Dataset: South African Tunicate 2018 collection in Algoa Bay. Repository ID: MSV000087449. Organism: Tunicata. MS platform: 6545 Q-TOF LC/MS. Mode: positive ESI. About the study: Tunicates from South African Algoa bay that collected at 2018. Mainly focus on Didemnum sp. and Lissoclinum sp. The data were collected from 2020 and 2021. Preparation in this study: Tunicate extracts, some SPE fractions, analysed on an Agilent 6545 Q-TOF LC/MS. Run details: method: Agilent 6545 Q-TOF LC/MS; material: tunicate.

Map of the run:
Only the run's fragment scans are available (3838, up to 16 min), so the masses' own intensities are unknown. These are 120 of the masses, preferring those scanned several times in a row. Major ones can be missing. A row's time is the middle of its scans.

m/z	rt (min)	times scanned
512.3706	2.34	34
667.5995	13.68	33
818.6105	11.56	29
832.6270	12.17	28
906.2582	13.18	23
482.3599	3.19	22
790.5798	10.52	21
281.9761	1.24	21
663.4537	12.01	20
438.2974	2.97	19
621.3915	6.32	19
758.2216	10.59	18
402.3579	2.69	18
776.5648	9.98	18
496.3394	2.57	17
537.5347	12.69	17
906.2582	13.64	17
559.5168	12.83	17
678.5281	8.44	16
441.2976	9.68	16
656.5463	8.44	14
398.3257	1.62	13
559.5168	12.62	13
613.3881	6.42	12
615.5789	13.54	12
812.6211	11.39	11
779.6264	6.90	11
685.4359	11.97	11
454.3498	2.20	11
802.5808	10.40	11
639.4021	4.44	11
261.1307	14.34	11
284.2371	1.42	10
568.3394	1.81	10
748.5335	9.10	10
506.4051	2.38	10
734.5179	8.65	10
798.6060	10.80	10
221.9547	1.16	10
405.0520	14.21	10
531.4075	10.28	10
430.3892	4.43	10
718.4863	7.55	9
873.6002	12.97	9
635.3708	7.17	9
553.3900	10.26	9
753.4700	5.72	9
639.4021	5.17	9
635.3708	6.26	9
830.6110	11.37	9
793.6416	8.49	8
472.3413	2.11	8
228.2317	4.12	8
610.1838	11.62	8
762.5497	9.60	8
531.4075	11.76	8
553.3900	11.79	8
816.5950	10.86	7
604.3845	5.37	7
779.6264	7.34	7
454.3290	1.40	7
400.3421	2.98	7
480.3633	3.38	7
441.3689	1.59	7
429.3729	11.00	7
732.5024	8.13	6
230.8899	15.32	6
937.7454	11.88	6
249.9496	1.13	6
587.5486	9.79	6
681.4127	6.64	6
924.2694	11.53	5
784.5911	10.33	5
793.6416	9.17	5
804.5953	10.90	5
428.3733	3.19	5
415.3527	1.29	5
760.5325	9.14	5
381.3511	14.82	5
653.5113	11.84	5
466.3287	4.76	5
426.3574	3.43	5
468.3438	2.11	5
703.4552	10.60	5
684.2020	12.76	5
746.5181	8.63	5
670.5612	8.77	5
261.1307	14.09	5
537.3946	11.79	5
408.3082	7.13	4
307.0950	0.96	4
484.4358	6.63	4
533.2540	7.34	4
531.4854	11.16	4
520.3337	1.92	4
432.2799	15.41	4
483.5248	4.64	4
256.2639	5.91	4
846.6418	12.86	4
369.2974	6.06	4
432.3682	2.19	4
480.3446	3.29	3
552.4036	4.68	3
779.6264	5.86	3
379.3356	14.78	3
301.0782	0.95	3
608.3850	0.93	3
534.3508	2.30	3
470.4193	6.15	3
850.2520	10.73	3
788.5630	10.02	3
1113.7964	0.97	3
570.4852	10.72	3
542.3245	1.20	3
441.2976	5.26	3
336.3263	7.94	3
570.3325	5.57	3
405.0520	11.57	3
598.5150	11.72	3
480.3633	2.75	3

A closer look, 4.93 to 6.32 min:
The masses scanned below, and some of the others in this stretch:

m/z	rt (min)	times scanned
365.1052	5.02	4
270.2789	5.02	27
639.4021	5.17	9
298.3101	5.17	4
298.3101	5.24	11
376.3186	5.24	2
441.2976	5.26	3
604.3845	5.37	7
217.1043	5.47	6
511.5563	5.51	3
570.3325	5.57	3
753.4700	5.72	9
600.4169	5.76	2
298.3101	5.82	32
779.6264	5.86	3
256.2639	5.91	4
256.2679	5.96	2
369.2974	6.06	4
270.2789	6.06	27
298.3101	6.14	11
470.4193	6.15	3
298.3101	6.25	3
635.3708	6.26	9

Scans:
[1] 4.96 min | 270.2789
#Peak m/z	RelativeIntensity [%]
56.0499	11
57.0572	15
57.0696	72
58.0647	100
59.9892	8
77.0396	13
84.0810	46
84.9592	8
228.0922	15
Composition C17H36NO+; not identified further.
Annotated peaks: 56.0499: C3H6N+; 57.0696: C4H9+; 58.0647: C3H8N+; 84.0810: C5H10N+

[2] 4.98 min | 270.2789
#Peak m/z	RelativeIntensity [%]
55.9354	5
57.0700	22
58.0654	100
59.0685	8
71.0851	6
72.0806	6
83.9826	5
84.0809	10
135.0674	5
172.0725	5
Composition C17H36NO+; not identified further.
Annotated peaks: 57.0700: C4H9+; 58.0654: C3H8N+; 71.0851: C5H11+; 72.0806: C4H10N+; 84.0809: C5H10N+

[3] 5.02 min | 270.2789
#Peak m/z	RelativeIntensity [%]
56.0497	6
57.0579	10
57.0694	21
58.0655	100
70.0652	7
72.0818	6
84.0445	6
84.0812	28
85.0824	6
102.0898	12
Composition C17H36NO+; not identified further.
Annotated peaks: 56.0497: C3H6N+; 57.0694: C4H9+; 58.0655: C3H8N+; 70.0652: C4H8N+; 84.0812: C5H10N+

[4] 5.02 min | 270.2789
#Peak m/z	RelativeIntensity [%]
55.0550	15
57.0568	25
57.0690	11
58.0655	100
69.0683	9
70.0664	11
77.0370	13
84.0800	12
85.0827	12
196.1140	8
Composition C17H36NO+; not identified further.
Annotated peaks: 55.0550: C4H7+; 57.0690: C4H9+; 58.0655: C3H8N+; 84.0800: C5H10N+

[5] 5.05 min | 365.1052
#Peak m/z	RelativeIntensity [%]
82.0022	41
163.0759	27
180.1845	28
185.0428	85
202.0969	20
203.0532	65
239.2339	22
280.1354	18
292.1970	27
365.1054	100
Composition C12H22NaO11+; not identified further.
Annotated peaks: 163.0759: C10H11O2+; 185.0428: C6H10NaO5+; 203.0532: C6H12NaO6+; 365.1054: C12H22NaO11+ (precursor)

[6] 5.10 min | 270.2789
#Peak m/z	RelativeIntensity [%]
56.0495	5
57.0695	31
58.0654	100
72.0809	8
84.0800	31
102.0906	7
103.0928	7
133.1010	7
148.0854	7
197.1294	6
Composition C17H36NO+; not identified further.
Annotated peaks: 56.0495: C3H6N+; 57.0695: C4H9+; 58.0654: C3H8N+; 72.0809: C4H10N+; 84.0800: C5H10N+; 102.0906: C5H12NO+

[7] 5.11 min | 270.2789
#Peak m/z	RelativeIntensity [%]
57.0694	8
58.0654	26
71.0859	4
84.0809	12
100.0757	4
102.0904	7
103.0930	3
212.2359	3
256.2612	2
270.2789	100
Composition C17H36NO+; not identified further.
Annotated peaks: 57.0694: C4H9+; 58.0654: C3H8N+; 71.0859: C5H11+; 84.0809: C5H10N+; 100.0757: C5H10NO+; 102.0904: C5H12NO+; 270.2789: C17H36NO+ (precursor)

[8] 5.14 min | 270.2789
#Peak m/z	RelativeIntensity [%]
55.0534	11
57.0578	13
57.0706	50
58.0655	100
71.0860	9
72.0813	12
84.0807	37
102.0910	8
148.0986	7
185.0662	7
Composition C17H36NO+; not identified further.
Annotated peaks: 55.0534: C4H7+; 57.0706: C4H9+; 58.0655: C3H8N+; 71.0860: C5H11+; 72.0813: C4H10N+; 84.0807: C5H10N+; 102.0910: C5H12NO+

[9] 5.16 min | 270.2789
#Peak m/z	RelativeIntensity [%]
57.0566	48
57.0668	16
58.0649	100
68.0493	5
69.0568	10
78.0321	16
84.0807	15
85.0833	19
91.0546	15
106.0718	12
Composition C17H36NO+; not identified further.
Annotated peaks: 58.0649: C3H8N+; 68.0493: C4H6N+; 84.0807: C5H10N+

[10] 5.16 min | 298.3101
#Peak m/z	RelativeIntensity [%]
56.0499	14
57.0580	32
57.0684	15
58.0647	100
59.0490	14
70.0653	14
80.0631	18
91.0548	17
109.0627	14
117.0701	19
Ion C19H40NO+, likely [M+H]+ of C19H39NO; structure open.
Candidates for C19H39NO [M+H]+, with the chance of each: Tridemorph, CCCCCCCCCCCCCN1CC(C)OC(C)C1: 15%; other: 85%
Annotated peaks: 56.0499: C3H6N+; 58.0647: C3H8N+; 59.0490: C3H7O+; 70.0653: C4H8N+

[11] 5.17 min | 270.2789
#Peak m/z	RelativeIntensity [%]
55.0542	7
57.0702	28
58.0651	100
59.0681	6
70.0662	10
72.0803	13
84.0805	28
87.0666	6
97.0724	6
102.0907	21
Composition C17H36NO+; not identified further.
Annotated peaks: 55.0542: C4H7+; 57.0702: C4H9+; 58.0651: C3H8N+; 72.0803: C4H10N+; 84.0805: C5H10N+; 102.0907: C5H12NO+

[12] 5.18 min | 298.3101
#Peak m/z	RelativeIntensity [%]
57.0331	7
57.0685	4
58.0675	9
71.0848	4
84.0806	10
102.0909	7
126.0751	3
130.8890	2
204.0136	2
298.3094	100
Ion C19H40NO+, likely [M+H]+ of C19H39NO; structure open.

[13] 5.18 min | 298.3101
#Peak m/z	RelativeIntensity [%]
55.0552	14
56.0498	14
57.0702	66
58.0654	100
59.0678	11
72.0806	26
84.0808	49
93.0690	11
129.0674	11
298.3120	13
Composition C19H40NO+; not identified further.
Candidates for C19H40NO [M]+, with the chance of each: dimethyl-(oxiran-2-ylmethyl)-tetradecylazanium, CCCCCCCCCCCCCC[N+](C)(C)CC1CO1: 13%; other: 87%
Annotated peaks: 56.0498: C3H6N+; 57.0702: C4H9+; 58.0654: C3H8N+; 72.0806: C4H10N+; 84.0808: C5H10N+; 93.0690: C7H9+; 298.3120: C19H40NO+ (precursor)

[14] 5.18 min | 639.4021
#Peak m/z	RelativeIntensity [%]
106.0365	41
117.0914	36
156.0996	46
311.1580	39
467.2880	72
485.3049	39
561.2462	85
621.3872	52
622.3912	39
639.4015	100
Composition C40H56NaO5+; not identified further. A better scan would help confirm this.

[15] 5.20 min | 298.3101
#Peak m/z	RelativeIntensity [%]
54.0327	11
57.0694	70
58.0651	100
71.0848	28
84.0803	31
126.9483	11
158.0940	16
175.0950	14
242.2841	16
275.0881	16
Composition C19H40NO+; not identified further.
Candidates for C19H40NO [M]+, with the chance of each: dimethyl-(oxiran-2-ylmethyl)-tetradecylazanium, CCCCCCCCCCCCCC[N+](C)(C)CC1CO1: 13%; other: 87%
Annotated peaks: 57.0694: C4H9+; 58.0651: C3H8N+; 71.0848: C5H11+; 84.0803: C5H10N+; 242.2841: C16H36N+

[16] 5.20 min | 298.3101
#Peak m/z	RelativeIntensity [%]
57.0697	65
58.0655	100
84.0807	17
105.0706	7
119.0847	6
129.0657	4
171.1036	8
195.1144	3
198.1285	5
Composition C19H40NO+; not identified further.
Candidates for C19H40NO [M]+, with the chance of each: dimethyl-(oxiran-2-ylmethyl)-tetradecylazanium, CCCCCCCCCCCCCC[N+](C)(C)CC1CO1: 13%; other: 87%
Annotated peaks: 57.0697: C4H9+; 58.0655: C3H8N+; 84.0807: C5H10N+

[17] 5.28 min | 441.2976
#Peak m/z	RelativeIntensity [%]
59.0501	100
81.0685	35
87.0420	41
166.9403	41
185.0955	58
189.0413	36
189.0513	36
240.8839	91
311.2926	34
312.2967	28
Composition C26H42NaO4+; not identified further. Another ion of the same compound would help confirm this. Much of the strong signal is not assigned to this ion.

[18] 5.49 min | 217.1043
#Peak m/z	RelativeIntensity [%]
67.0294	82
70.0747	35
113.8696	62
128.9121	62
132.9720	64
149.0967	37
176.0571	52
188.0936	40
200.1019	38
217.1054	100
Formula: undetermined. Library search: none.

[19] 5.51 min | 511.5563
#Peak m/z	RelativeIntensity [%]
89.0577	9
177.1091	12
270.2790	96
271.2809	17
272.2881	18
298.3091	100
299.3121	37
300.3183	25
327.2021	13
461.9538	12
Formula: undetermined. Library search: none.

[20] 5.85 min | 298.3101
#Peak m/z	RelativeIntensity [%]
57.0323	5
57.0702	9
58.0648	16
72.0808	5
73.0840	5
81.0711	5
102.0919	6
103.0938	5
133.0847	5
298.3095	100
Ion C19H40NO+, likely [M+H]+ of C19H39NO; structure open.

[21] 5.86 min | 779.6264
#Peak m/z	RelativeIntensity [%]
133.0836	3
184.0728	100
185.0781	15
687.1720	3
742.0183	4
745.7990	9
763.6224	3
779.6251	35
Tentative composition C42H88N2O8P+. A better scan would help confirm this.
Annotated peaks: 184.0728: C5H15NO4P+; 779.6251: C42H88N2O8P+ (precursor)

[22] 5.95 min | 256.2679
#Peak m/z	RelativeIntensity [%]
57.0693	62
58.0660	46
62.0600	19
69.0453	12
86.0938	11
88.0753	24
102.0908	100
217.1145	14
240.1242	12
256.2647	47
Formula: undetermined. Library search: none.

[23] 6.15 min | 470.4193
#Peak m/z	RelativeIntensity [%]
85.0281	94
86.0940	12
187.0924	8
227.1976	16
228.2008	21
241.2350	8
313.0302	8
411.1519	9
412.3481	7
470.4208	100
Tentative composition C28H56NO4+.
Annotated peaks: 85.0281: C4H5O2+; 470.4208: C28H56NO4+ (precursor)

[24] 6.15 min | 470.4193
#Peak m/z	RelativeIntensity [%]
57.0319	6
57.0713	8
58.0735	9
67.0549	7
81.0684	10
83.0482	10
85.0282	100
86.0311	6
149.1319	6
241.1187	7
Composition C28H56NO4+; not identified further. Likely class: Fatty Acyls.
Annotated peaks: 67.0549: C5H7+; 83.0482: C5H7O+; 85.0282: C4H5O2+; 149.1319: C11H17+

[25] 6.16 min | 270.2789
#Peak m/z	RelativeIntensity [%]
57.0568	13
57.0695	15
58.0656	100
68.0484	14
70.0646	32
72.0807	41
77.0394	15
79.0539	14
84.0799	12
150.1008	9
Composition C17H36NO+; not identified further.
Annotated peaks: 57.0695: C4H9+; 58.0656: C3H8N+; 70.0646: C4H8N+; 72.0807: C4H10N+; 79.0539: C6H7+; 84.0799: C5H10N+

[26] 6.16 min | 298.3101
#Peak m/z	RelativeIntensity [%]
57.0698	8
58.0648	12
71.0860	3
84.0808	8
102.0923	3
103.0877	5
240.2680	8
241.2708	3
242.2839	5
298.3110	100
Composition C19H40NO+; not identified further.
Annotated peaks: 57.0698: C4H9+; 58.0648: C3H8N+; 71.0860: C5H11+; 84.0808: C5H10N+; 240.2680: C16H34N+; 242.2839: C16H36N+; 298.3110: C19H40NO+ (precursor)

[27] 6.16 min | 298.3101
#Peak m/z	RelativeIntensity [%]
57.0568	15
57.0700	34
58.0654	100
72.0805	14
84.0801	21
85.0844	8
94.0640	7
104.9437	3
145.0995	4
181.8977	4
Composition C19H40NO+; not identified further.
Candidates for C19H40NO [M]+, with the chance of each: dimethyl-(oxiran-2-ylmethyl)-tetradecylazanium, CCCCCCCCCCCCCC[N+](C)(C)CC1CO1: 13%; other: 87%
Annotated peaks: 57.0700: C4H9+; 58.0654: C3H8N+; 72.0805: C4H10N+; 84.0801: C5H10N+

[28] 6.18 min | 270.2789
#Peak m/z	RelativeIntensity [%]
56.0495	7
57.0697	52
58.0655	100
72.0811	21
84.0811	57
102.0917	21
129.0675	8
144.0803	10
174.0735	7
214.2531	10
Composition C17H36NO+; not identified further.
Annotated peaks: 56.0495: C3H6N+; 57.0697: C4H9+; 58.0655: C3H8N+; 72.0811: C4H10N+; 84.0811: C5H10N+; 102.0917: C5H12NO+; 214.2531: C14H32N+

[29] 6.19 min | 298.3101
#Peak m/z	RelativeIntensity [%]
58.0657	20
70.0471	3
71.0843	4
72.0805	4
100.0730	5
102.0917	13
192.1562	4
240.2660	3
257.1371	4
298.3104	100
Composition C19H40NO+; not identified further.
Annotated peaks: 58.0657: C3H8N+; 72.0805: C4H10N+; 102.0917: C5H12NO+; 298.3104: C19H40NO+ (precursor)

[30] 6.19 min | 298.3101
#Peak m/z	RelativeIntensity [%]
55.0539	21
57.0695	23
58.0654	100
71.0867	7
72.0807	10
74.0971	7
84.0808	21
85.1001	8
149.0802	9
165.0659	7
Composition C19H40NO+; not identified further.
Candidates for C19H40NO [M]+, with the chance of each: dimethyl-(oxiran-2-ylmethyl)-tetradecylazanium, CCCCCCCCCCCCCC[N+](C)(C)CC1CO1: 13%; other: 87%
Annotated peaks: 55.0539: C4H7+; 57.0695: C4H9+; 58.0654: C3H8N+; 72.0807: C4H10N+; 74.0971: C4H12N+; 84.0808: C5H10N+; 85.1001: C6H13+

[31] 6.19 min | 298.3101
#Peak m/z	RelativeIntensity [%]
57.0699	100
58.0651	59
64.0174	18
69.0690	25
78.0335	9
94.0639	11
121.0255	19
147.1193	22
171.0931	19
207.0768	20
Composition C19H40NO+; not identified further.
Annotated peaks: 57.0699: C4H9+; 58.0651: C3H8N+; 69.0690: C5H9+

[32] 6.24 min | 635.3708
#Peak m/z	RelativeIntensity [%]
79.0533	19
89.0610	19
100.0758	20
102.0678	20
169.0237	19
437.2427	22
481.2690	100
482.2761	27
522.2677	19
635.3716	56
Fragments with one fitting formula: 169.0237 C6H5N2O4+, 100.0758 C5H10NO+. Formula: undetermined. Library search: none.

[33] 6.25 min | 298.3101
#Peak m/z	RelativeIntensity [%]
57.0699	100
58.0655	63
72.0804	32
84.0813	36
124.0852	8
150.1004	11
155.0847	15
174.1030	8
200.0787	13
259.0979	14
Composition C19H40NO+; not identified further.
Candidates for C19H40NO [M]+, with the chance of each: dimethyl-(oxiran-2-ylmethyl)-tetradecylazanium, CCCCCCCCCCCCCC[N+](C)(C)CC1CO1: 13%; other: 87%
Annotated peaks: 57.0699: C4H9+; 58.0655: C3H8N+; 72.0804: C4H10N+; 84.0813: C5H10N+

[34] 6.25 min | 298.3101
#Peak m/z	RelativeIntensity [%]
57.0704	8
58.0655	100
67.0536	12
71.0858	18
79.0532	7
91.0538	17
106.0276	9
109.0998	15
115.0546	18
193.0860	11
Ion C19H40NO+, likely [M+H]+ of C19H39NO; structure open.
Annotated peaks: 57.0704: C4H9+; 58.0655: C3H8N+; 67.0536: C5H7+; 71.0858: C5H11+; 79.0532: C6H7+

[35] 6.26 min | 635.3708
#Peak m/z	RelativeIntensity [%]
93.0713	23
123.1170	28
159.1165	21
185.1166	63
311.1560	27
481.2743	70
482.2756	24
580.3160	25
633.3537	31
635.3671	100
Fragments with one fitting formula: 159.1165 C12H15+, 123.1170 C9H15+. Formula: undetermined. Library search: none.

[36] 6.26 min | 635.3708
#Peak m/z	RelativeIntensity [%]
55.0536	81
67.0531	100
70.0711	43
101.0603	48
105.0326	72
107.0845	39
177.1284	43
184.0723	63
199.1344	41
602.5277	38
Fragments with one fitting formula: 101.0603 C5H9O2+, 55.0536 C4H7+. Formula: undetermined. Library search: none.

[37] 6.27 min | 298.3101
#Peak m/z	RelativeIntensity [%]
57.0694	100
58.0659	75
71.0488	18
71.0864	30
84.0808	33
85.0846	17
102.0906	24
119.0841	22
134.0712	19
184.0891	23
Composition C19H40NO+; not identified further.
Annotated peaks: 57.0694: C4H9+; 58.0659: C3H8N+; 71.0488: C4H7O+; 71.0864: C5H11+; 84.0808: C5H10N+; 102.0906: C5H12NO+

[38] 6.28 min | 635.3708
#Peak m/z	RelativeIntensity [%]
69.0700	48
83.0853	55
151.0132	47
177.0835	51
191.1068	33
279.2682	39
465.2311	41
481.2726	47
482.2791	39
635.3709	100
Fragments with one fitting formula: 83.0853 C6H11+, 69.0700 C5H9+. Formula: undetermined. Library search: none.

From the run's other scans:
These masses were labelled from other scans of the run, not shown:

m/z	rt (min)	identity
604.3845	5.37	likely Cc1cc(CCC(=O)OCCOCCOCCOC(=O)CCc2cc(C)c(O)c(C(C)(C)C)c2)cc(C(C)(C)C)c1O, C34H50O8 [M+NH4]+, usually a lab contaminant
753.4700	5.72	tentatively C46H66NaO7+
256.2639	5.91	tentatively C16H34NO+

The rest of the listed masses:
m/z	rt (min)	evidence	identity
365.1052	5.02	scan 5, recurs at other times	C12H22NaO11+ (perhaps background, or a peak's tail)
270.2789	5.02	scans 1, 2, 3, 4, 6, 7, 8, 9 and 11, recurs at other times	C17H36NO+ (perhaps background, or a peak's tail)
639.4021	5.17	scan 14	probably C40H56NaO5+
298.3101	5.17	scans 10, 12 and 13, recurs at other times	probably C19H39NO [M+H]+ (perhaps background, or a peak's tail)
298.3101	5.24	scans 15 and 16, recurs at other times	C19H40NO+ (perhaps background, or a peak's tail)
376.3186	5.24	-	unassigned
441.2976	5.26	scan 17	probably C26H42NaO4+ (the spectrum may be mixed)
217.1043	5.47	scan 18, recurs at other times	unassigned (perhaps background, or a peak's tail)
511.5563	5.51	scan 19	unassigned
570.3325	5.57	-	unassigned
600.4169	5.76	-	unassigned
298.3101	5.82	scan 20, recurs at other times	probably C19H39NO [M+H]+ (perhaps background, or a peak's tail)
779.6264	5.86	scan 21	tentatively C42H88N2O8P+
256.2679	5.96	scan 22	unassigned
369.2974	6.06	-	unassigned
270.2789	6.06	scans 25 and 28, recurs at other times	C17H36NO+ (perhaps background, or a peak's tail)
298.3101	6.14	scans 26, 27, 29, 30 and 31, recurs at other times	C19H40NO+ (perhaps background, or a peak's tail)
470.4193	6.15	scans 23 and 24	tentatively C28H56NO4+
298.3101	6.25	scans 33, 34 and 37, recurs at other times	probably C19H39NO [M+H]+ (perhaps background, or a peak's tail)
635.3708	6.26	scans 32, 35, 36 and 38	unassigned